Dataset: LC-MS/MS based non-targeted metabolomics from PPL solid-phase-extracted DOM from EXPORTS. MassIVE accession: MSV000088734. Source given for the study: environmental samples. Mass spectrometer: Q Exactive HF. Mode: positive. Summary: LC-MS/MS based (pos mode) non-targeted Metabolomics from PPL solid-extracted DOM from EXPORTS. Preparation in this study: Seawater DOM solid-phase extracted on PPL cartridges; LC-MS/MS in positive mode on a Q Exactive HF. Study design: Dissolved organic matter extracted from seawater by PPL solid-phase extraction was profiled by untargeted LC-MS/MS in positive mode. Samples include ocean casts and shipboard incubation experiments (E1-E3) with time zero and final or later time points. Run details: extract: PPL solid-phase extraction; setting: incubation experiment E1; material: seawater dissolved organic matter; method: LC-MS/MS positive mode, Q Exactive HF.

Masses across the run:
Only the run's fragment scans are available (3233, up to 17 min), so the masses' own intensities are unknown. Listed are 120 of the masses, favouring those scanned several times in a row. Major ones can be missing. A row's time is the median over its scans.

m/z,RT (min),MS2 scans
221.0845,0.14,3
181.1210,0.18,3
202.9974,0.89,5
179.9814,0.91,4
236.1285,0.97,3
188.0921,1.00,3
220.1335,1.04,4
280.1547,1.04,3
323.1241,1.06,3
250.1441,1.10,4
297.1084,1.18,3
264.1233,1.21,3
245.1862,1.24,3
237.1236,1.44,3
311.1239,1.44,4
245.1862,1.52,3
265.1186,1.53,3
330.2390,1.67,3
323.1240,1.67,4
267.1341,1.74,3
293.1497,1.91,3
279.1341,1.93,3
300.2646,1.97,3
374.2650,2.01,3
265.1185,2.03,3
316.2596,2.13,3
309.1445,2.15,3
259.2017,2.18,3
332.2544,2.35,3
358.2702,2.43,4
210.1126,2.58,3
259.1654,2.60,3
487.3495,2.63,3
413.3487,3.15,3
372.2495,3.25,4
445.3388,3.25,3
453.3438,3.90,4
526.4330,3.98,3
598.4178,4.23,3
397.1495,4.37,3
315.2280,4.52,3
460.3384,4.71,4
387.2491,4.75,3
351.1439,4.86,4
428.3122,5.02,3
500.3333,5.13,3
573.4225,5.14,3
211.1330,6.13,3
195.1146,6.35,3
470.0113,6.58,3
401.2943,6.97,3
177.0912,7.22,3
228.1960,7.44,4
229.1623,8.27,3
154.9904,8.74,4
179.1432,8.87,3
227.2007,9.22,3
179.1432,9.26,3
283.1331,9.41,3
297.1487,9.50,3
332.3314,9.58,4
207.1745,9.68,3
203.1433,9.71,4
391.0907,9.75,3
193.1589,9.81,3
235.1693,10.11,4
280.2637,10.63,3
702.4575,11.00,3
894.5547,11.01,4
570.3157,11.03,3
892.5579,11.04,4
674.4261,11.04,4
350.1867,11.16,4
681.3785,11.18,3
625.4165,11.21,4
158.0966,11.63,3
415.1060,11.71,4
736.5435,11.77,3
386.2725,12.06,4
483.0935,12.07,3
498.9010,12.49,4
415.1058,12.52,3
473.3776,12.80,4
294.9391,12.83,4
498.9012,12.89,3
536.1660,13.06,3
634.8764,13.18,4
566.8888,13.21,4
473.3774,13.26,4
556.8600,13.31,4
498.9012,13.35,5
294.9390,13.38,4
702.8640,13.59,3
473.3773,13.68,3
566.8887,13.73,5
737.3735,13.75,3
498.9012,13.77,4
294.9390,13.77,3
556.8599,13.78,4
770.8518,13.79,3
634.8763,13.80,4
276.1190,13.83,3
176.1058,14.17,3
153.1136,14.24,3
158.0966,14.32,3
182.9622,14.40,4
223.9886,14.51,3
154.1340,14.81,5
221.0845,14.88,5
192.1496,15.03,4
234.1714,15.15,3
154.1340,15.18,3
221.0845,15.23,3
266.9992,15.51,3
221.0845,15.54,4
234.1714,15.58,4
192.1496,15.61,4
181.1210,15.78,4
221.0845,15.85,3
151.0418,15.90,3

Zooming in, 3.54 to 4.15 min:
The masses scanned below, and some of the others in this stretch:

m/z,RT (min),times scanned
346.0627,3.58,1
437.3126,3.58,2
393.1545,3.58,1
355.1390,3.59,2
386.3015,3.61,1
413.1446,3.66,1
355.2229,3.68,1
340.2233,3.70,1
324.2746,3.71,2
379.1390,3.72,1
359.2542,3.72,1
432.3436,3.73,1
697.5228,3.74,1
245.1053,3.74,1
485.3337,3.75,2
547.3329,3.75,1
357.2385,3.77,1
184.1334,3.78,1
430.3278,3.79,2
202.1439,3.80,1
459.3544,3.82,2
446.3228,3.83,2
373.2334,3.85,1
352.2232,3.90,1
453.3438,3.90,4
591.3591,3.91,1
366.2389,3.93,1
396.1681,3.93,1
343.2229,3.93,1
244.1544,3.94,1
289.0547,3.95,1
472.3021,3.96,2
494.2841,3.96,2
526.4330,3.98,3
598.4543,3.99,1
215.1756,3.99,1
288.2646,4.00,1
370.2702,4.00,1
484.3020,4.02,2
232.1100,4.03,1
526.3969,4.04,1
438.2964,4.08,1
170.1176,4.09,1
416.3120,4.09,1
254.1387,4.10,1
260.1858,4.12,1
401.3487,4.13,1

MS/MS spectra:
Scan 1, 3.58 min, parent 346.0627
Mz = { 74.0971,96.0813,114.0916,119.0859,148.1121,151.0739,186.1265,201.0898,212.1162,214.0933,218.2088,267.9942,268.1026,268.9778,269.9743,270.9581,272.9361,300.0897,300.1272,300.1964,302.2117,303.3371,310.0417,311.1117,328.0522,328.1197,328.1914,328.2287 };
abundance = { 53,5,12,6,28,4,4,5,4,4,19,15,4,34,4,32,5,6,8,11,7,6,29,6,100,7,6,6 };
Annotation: Precursor loses H2O to 328.0522, 2 H2O to 310.0417. Fragments with one fitting formula: 119.0859 C9H11+, 114.0916 C6H12NO+, 74.0971 C4H12N+.

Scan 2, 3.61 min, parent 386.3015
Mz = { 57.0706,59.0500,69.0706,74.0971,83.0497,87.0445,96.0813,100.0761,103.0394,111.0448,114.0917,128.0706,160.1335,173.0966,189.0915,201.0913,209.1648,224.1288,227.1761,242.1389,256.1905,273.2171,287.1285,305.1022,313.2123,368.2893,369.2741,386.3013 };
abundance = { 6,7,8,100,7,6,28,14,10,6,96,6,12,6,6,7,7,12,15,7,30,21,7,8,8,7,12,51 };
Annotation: C20H40N3O4+; most likely C20H39N3O4 as [M+H]+. No structure assigned.
Peak formulas, by exact mass: 57.0706 C4H9+; 59.0500 C3H7O+; 69.0706 C5H9+; 74.0971 C4H12N+; 83.0497 C5H7O+; 87.0445 C4H7O2+; 96.0813 C6H10N+; 100.0761 C5H10NO+; 103.0394 C4H7O3+; 111.0448 C6H7O2+; 114.0917 C6H12NO+; 128.0706 C6H10NO2+; 160.1335 C8H18NO2+; 173.0966 C12H13O+; 189.0915 C12H13O2+; 201.0913 C13H13O2+; 209.1648 C12H21N2O+; 227.1761 C12H23N2O2+; 242.1389 C12H20NO4+; 386.3013 precursor

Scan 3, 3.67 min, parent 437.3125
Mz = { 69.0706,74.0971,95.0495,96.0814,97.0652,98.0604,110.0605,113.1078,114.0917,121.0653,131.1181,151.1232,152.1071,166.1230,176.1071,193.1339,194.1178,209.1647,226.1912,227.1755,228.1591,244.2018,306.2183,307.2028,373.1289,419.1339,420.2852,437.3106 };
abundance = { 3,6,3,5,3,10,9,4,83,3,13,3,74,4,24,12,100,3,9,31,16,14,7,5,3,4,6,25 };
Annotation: Tentative composition C23H41N4O4+.
Peak formulas, by exact mass: 74.0971 C4H12N+; 96.0814 C6H10N+; 98.0604 C5H8NO+; 110.0605 C6H8NO+; 114.0917 C6H12NO+; 131.1181 C6H15N2O+; 152.1071 C9H14NO+; 166.1230 C10H16NO+; 176.1071 C11H14NO+; 193.1339 C11H17N2O+; 194.1178 C11H16NO2+; 227.1755 C12H23N2O2+; 306.2183 C17H28N3O2+; 307.2028 C17H27N2O3+; 437.3106 precursor

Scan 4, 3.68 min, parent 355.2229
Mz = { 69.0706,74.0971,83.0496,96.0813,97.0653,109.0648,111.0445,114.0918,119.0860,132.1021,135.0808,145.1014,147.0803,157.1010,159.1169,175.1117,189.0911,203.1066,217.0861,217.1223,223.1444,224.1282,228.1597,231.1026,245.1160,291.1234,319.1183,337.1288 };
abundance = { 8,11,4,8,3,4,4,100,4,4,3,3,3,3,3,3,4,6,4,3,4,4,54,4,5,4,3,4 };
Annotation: The ion is C18H31N2O5+. A better scan would help confirm this.
Possible structures (probability): 0.15 O=C(O)CCCCC(=O)NCCCCCCNC(=O)CCCCC(=O)O as [M+H-H2O]+; 0.04 O=C1CCCCC(=O)OC(=O)CCCCC(=O)NCCCCCCN1 as [M+H]+ (in silico); 0.81 other
Peak formulas, by exact mass: 69.0706 C5H9+; 74.0971 C4H12N+; 83.0496 C5H7O+; 96.0813 C6H10N+; 111.0445 C6H7O2+; 114.0918 C6H12NO+; 119.0860 C9H11+; 224.1282 C12H18NO3+; 228.1597 C12H22NO3+

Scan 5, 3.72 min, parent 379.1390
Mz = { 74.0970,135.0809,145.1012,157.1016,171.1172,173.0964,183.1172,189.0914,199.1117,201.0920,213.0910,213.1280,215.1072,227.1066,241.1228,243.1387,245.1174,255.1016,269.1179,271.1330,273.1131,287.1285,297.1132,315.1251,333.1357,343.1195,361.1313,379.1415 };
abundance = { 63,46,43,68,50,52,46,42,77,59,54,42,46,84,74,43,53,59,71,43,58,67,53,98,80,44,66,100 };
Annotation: C19H23O8+; most likely C19H22O8 as [M+H]+. No structure assigned.
Peak formulas, by exact mass: 135.0809 C9H11O+; 145.1012 C11H13+; 157.1016 C12H13+; 171.1172 C13H15+; 173.0964 C12H13O+; 183.1172 C14H15+; 189.0914 C12H13O2+; 199.1117 C14H15O+; 201.0920 C13H13O2+; 213.0910 C14H13O2+; 213.1280 C15H17O+; 215.1072 C14H15O2+; 227.1066 C15H15O2+; 241.1228 C16H17O2+; 243.1387 C16H19O2+; 245.1174 C15H17O3+; 255.1016 C16H15O3+; 269.1179 C17H17O3+; 271.1330 C17H19O3+; 273.1131 C16H17O4+; 287.1285 C17H19O4+ loss of C2H4O4; 297.1132 C18H17O4+; 343.1195 C19H19O6+ loss of 2 H2O; 379.1415 precursor

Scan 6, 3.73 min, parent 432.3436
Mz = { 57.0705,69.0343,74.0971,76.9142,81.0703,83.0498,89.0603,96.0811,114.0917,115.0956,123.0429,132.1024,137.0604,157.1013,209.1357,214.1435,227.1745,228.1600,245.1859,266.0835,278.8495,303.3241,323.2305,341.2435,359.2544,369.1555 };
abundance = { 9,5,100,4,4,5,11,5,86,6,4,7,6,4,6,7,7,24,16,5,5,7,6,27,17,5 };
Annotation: Tentative formulas, best first: C22H46N3O5+, score 0.58. Under C22H46N3O5+: assigned ions: 359.2544 C18H35N2O5+, 228.1600 C12H22NO3+, 157.1013 C12H13+, 137.0604 C8H9O2+, 132.1024 C6H14NO2+, 114.0917 C6H12NO+, 96.0811 C6H10N+, 83.0498 C5H7O+, 81.0703 C6H9+, 74.0971 C4H12N+, 69.0343 C4H5O+, 57.0705 C4H9+.

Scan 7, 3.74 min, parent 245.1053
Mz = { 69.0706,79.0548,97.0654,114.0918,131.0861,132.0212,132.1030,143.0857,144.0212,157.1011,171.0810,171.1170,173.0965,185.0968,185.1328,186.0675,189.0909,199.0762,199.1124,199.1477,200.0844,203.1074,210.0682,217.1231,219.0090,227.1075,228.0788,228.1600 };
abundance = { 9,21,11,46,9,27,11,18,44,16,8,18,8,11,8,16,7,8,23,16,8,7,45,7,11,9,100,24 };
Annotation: Precursor loses NH3 to 228.0788, H2O + NH3 to 210.0682. Tentative formulas, best first: C11H18ClN2O2+, score 0.61; C10H18N2O3P+, score 0.11. Top candidate: [M+H]+ of C11H17ClN2O2. Under C11H18ClN2O2+: fragment formulas: 228.0788 C11H15ClNO2+, 210.0682 C11H13ClNO+, 200.0844 C10H15ClNO+, 144.0212 C6H7ClNO+, 143.0857 C11H11+, 132.1030 C6H14NO2+, 132.0212 C5H7ClNO+, 131.0861 C10H11+, 114.0918 C6H12NO+, 97.0654 C6H9O+, 79.0548 C6H7+, 69.0706 C5H9+.

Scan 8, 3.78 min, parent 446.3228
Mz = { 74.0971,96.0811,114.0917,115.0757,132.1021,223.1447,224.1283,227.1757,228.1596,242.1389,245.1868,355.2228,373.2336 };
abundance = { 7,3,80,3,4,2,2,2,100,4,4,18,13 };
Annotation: C22H44N3O6+; most likely C22H40N2O6 as [M+NH4]+. No structure assigned. Likely class: Fatty Acyls.
Possible structures for C22H40N2O6 [M+NH4]+ (probability): 0.14 CC(C)(C)OC(=O)CCCCC(=O)NCCCCCC(=O)NCCCCCC(=O)O (in silico); 0.86 other
Peak formulas, by exact mass: 74.0971 C4H12N+; 114.0917 C6H12NO+; 132.1021 C6H14NO2+; 228.1596 C12H22NO3+; 242.1389 C12H20NO4+; 245.1868 C12H25N2O3+; 373.2336 C18H33N2O6+ loss of C4H11N

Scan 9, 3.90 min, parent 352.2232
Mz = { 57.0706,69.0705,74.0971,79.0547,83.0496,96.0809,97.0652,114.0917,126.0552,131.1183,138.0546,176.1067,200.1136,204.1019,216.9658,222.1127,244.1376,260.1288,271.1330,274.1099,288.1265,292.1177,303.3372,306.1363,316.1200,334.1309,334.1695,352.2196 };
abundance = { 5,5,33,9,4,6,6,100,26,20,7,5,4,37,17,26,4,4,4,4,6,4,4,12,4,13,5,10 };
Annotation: Tentative composition C18H30N3O4+.
Peak formulas, by exact mass: 57.0706 C4H9+; 69.0705 C5H9+; 74.0971 C4H12N+; 79.0547 C6H7+; 83.0496 C5H7O+; 96.0809 C6H10N+; 97.0652 C6H9O+; 114.0917 C6H12NO+; 126.0552 C6H8NO2+; 131.1183 C6H15N2O+; 138.0546 C7H8NO2+; 176.1067 C11H14NO+; 204.1019 C12H14NO2+; 222.1127 C12H16NO3+; 260.1288 C15H18NO3+

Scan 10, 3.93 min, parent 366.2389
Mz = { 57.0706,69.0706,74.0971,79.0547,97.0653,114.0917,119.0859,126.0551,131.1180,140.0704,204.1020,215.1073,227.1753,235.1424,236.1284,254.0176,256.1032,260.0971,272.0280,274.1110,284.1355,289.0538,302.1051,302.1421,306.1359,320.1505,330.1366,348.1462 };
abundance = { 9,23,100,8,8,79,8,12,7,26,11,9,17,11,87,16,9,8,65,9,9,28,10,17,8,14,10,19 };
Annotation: C19H32N3O4+; most likely C19H31N3O4 as [M+H]+. No structure assigned.
Peak formulas, by exact mass: 57.0706 C4H9+; 69.0706 C5H9+; 74.0971 C4H12N+; 79.0547 C6H7+; 97.0653 C6H9O+; 114.0917 C6H12NO+; 119.0859 C9H11+; 126.0551 C6H8NO2+; 131.1180 C6H15N2O+; 140.0704 C7H10NO2+; 204.1020 C12H14NO2+; 227.1753 C12H23N2O2+; 236.1284 C13H18NO3+

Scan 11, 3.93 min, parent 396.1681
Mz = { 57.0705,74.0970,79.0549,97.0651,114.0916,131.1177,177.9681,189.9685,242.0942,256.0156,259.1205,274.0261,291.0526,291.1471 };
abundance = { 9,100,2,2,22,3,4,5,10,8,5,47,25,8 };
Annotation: Fragments with one fitting formula: 114.0916 C6H12NO+, 74.0970 C4H12N+, 57.0705 C4H9+.

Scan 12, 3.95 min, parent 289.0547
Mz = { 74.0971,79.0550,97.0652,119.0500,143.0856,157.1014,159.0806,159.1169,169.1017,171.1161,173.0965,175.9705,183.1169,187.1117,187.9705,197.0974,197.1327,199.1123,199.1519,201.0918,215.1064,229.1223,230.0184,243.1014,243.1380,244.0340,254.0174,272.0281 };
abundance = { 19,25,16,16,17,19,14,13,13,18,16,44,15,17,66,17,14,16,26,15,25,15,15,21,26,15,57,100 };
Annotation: Precursor loses NH3 to 272.0281, H2O + NH3 to 254.0174, CH3NO to 244.0340. Fragments with one fitting formula: 169.1017 C13H13+, 159.0806 C11H11O+, 143.0856 C11H11+, 97.0652 C6H9O+, 79.0550 C6H7+, 74.0971 C4H12N+.

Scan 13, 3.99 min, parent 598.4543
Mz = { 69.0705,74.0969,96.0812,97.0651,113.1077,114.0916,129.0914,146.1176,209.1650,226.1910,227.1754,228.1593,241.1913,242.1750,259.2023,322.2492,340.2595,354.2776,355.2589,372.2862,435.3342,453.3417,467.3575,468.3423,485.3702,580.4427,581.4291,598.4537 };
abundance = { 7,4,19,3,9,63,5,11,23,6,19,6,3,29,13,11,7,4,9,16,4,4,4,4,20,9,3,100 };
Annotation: C31H60N5O6+; most likely C31H59N5O6 as [M+H]+. No structure assigned.
Possible structures for C31H59N5O6 [M+H]+ (probability): 0.18 COC(=O)CCCCCNC(=O)CCCCCNC(=O)CCCCCNC(=O)CCCCCNC(=O)CCCCCN (in silico); 0.82 other
Peak formulas, by exact mass: 69.0705 C5H9+; 74.0969 C4H12N+; 96.0812 C6H10N+; 97.0651 C6H9O+; 113.1077 C6H13N2+; 114.0916 C6H12NO+; 129.0914 C7H13O2+; 146.1176 C7H16NO2+; 209.1650 C12H21N2O+; 227.1754 C12H23N2O2+; 241.1913 C13H25N2O2+; 259.2023 C13H27N2O3+; 322.2492 C18H32N3O2+; 355.2589 C17H33N5O3+•; 372.2862 C19H38N3O4+; 435.3342 C24H43N4O3+; 485.3702 C25H49N4O5+; 581.4291 C31H57N4O6+ loss of NH3; 598.4537 precursor

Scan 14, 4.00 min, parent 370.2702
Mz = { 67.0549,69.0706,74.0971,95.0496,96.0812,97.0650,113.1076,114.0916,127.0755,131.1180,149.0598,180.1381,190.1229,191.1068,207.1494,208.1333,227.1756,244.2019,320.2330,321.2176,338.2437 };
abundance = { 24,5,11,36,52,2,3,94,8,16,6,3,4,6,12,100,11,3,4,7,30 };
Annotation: C19H36N3O4+; most likely C19H35N3O4 as [M+H]+. No structure assigned.
Peak formulas, by exact mass: 67.0549 C5H7+; 69.0706 C5H9+; 74.0971 C4H12N+; 95.0496 C6H7O+; 96.0812 C6H10N+; 114.0916 C6H12NO+; 127.0755 C7H11O2+; 131.1180 C6H15N2O+; 149.0598 C9H9O2+; 191.1068 C12H15O2+; 207.1494 C12H19N2O+; 208.1333 C12H18NO2+; 227.1756 C12H23N2O2+; 321.2176 C18H29N2O3+

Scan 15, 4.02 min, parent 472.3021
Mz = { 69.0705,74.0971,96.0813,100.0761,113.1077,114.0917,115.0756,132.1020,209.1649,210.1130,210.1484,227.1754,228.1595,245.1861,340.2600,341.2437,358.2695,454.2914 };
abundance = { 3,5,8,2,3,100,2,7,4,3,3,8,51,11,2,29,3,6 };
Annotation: C23H42N3O7+; most likely C23H41N3O7 as [M+H]+. No structure assigned.
Peak formulas, by exact mass: 74.0971 C4H12N+; 96.0813 C6H10N+; 114.0917 C6H12NO+; 132.1020 C6H14NO2+; 209.1649 C12H21N2O+; 227.1754 C12H23N2O2+; 228.1595 C12H22NO3+; 245.1861 C12H25N2O3+; 341.2437 C18H33N2O4+; 454.2914 C23H40N3O6+ loss of H2O

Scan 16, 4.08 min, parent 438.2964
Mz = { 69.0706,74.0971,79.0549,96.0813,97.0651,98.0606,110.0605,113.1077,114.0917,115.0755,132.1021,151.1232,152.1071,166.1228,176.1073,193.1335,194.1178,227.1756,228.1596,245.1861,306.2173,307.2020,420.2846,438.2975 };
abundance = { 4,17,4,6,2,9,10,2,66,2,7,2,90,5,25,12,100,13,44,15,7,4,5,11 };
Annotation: C23H40N3O5+; most likely C23H39N3O5 as [M+H]+. No structure assigned.
Peak formulas, by exact mass: 69.0706 C5H9+; 74.0971 C4H12N+; 96.0813 C6H10N+; 98.0606 C5H8NO+; 110.0605 C6H8NO+; 114.0917 C6H12NO+; 132.1021 C6H14NO2+; 152.1071 C9H14NO+; 166.1228 C10H16NO+; 176.1073 C11H14NO+; 193.1335 C11H17N2O+; 194.1178 C11H16NO2+; 227.1756 C12H23N2O2+; 228.1596 C12H22NO3+; 245.1861 C12H25N2O3+; 438.2975 precursor

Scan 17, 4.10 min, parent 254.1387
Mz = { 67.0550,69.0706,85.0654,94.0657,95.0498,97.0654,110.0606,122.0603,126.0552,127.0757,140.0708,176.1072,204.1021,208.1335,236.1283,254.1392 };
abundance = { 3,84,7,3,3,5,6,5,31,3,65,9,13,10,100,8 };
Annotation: C13H20NO4+; most likely C13H19NO4 as [M+H]+. No structure assigned.
Peak formulas, by exact mass: 69.0706 C5H9+; 85.0654 C5H9O+; 97.0654 C6H9O+; 110.0606 C6H8NO+; 122.0603 C7H8NO+; 126.0552 C6H8NO2+; 140.0708 C7H10NO2+; 176.1072 C11H14NO+ loss of C2H6O3; 204.1021 C12H14NO2+; 208.1335 C12H18NO2+ loss of CH2O2; 236.1283 C13H18NO3+ loss of H2O; 254.1392 precursor

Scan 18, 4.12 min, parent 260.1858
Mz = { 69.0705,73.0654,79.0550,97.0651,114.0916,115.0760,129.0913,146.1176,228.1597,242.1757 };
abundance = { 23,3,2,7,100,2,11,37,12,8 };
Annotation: The ion is C13H26NO4+. Likely class: Fatty Acyls.
Peak formulas, by exact mass: 69.0705 C5H9+; 97.0651 C6H9O+; 114.0916 C6H12NO+; 129.0913 C7H13O2+; 146.1176 C7H16NO2+; 228.1597 C12H22NO3+ loss of CH4O; 242.1757 C13H24NO3+ loss of H2O

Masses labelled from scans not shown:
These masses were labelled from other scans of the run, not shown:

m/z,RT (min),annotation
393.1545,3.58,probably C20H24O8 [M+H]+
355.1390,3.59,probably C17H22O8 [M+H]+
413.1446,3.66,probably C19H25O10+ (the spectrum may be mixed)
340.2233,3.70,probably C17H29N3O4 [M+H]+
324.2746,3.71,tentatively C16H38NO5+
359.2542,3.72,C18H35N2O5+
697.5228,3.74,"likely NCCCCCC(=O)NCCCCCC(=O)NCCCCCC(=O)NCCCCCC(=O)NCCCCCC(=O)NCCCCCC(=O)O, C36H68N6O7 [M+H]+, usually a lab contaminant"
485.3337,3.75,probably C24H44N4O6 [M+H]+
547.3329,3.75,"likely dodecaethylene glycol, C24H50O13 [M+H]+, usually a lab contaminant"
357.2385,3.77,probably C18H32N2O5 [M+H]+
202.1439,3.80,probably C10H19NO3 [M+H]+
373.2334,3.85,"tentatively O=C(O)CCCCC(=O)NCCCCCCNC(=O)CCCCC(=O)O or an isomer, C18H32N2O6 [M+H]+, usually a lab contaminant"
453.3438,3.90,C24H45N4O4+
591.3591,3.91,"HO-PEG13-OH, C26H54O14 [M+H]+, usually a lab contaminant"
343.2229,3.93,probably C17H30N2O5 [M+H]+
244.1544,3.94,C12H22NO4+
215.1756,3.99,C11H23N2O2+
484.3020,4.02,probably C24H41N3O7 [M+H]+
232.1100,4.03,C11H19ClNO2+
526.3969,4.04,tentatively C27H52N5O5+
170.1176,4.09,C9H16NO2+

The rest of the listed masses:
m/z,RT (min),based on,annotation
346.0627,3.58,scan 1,unassigned
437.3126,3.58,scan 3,tentatively C23H41N4O4+
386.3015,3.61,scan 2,probably C20H39N3O4 [M+H]+
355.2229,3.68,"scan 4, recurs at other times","probably C18H31N2O5+ (perhaps background, or a peak's tail)"
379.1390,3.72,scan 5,probably C19H22O8 [M+H]+
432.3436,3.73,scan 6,unassigned
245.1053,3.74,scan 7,unassigned
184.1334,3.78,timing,probably [M+H-H2O]+ of the molecule that gives 202.1439 (C10H19NO3)
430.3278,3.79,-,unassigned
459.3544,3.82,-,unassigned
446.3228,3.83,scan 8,probably C22H40N2O6 [M+NH4]+
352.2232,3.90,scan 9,tentatively C18H30N3O4+
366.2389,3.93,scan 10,probably C19H31N3O4 [M+H]+
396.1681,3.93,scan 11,unassigned
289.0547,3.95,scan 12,unassigned
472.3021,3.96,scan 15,probably C23H41N3O7 [M+H]+
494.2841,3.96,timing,probably [M+Na]+ of the molecule that gives 472.3021 (C23H41N3O7)
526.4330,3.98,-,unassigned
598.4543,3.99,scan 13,probably C31H59N5O6 [M+H]+
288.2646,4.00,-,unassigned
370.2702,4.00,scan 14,probably C19H35N3O4 [M+H]+
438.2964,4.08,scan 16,probably C23H39N3O5 [M+H]+
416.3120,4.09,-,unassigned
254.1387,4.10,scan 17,probably C13H19NO4 [M+H]+
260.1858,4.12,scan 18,C13H26NO4+
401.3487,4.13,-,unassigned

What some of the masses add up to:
- At 3.80 min, 2 masses probably come from one molecule, C10H19NO3: 202.1439 [M+H]+ and 184.1334 [M+H-H2O]+.
- At 3.96 min, 2 masses probably come from one molecule, C23H41N3O7: 472.3021 [M+H]+ and 494.2841 [M+Na]+.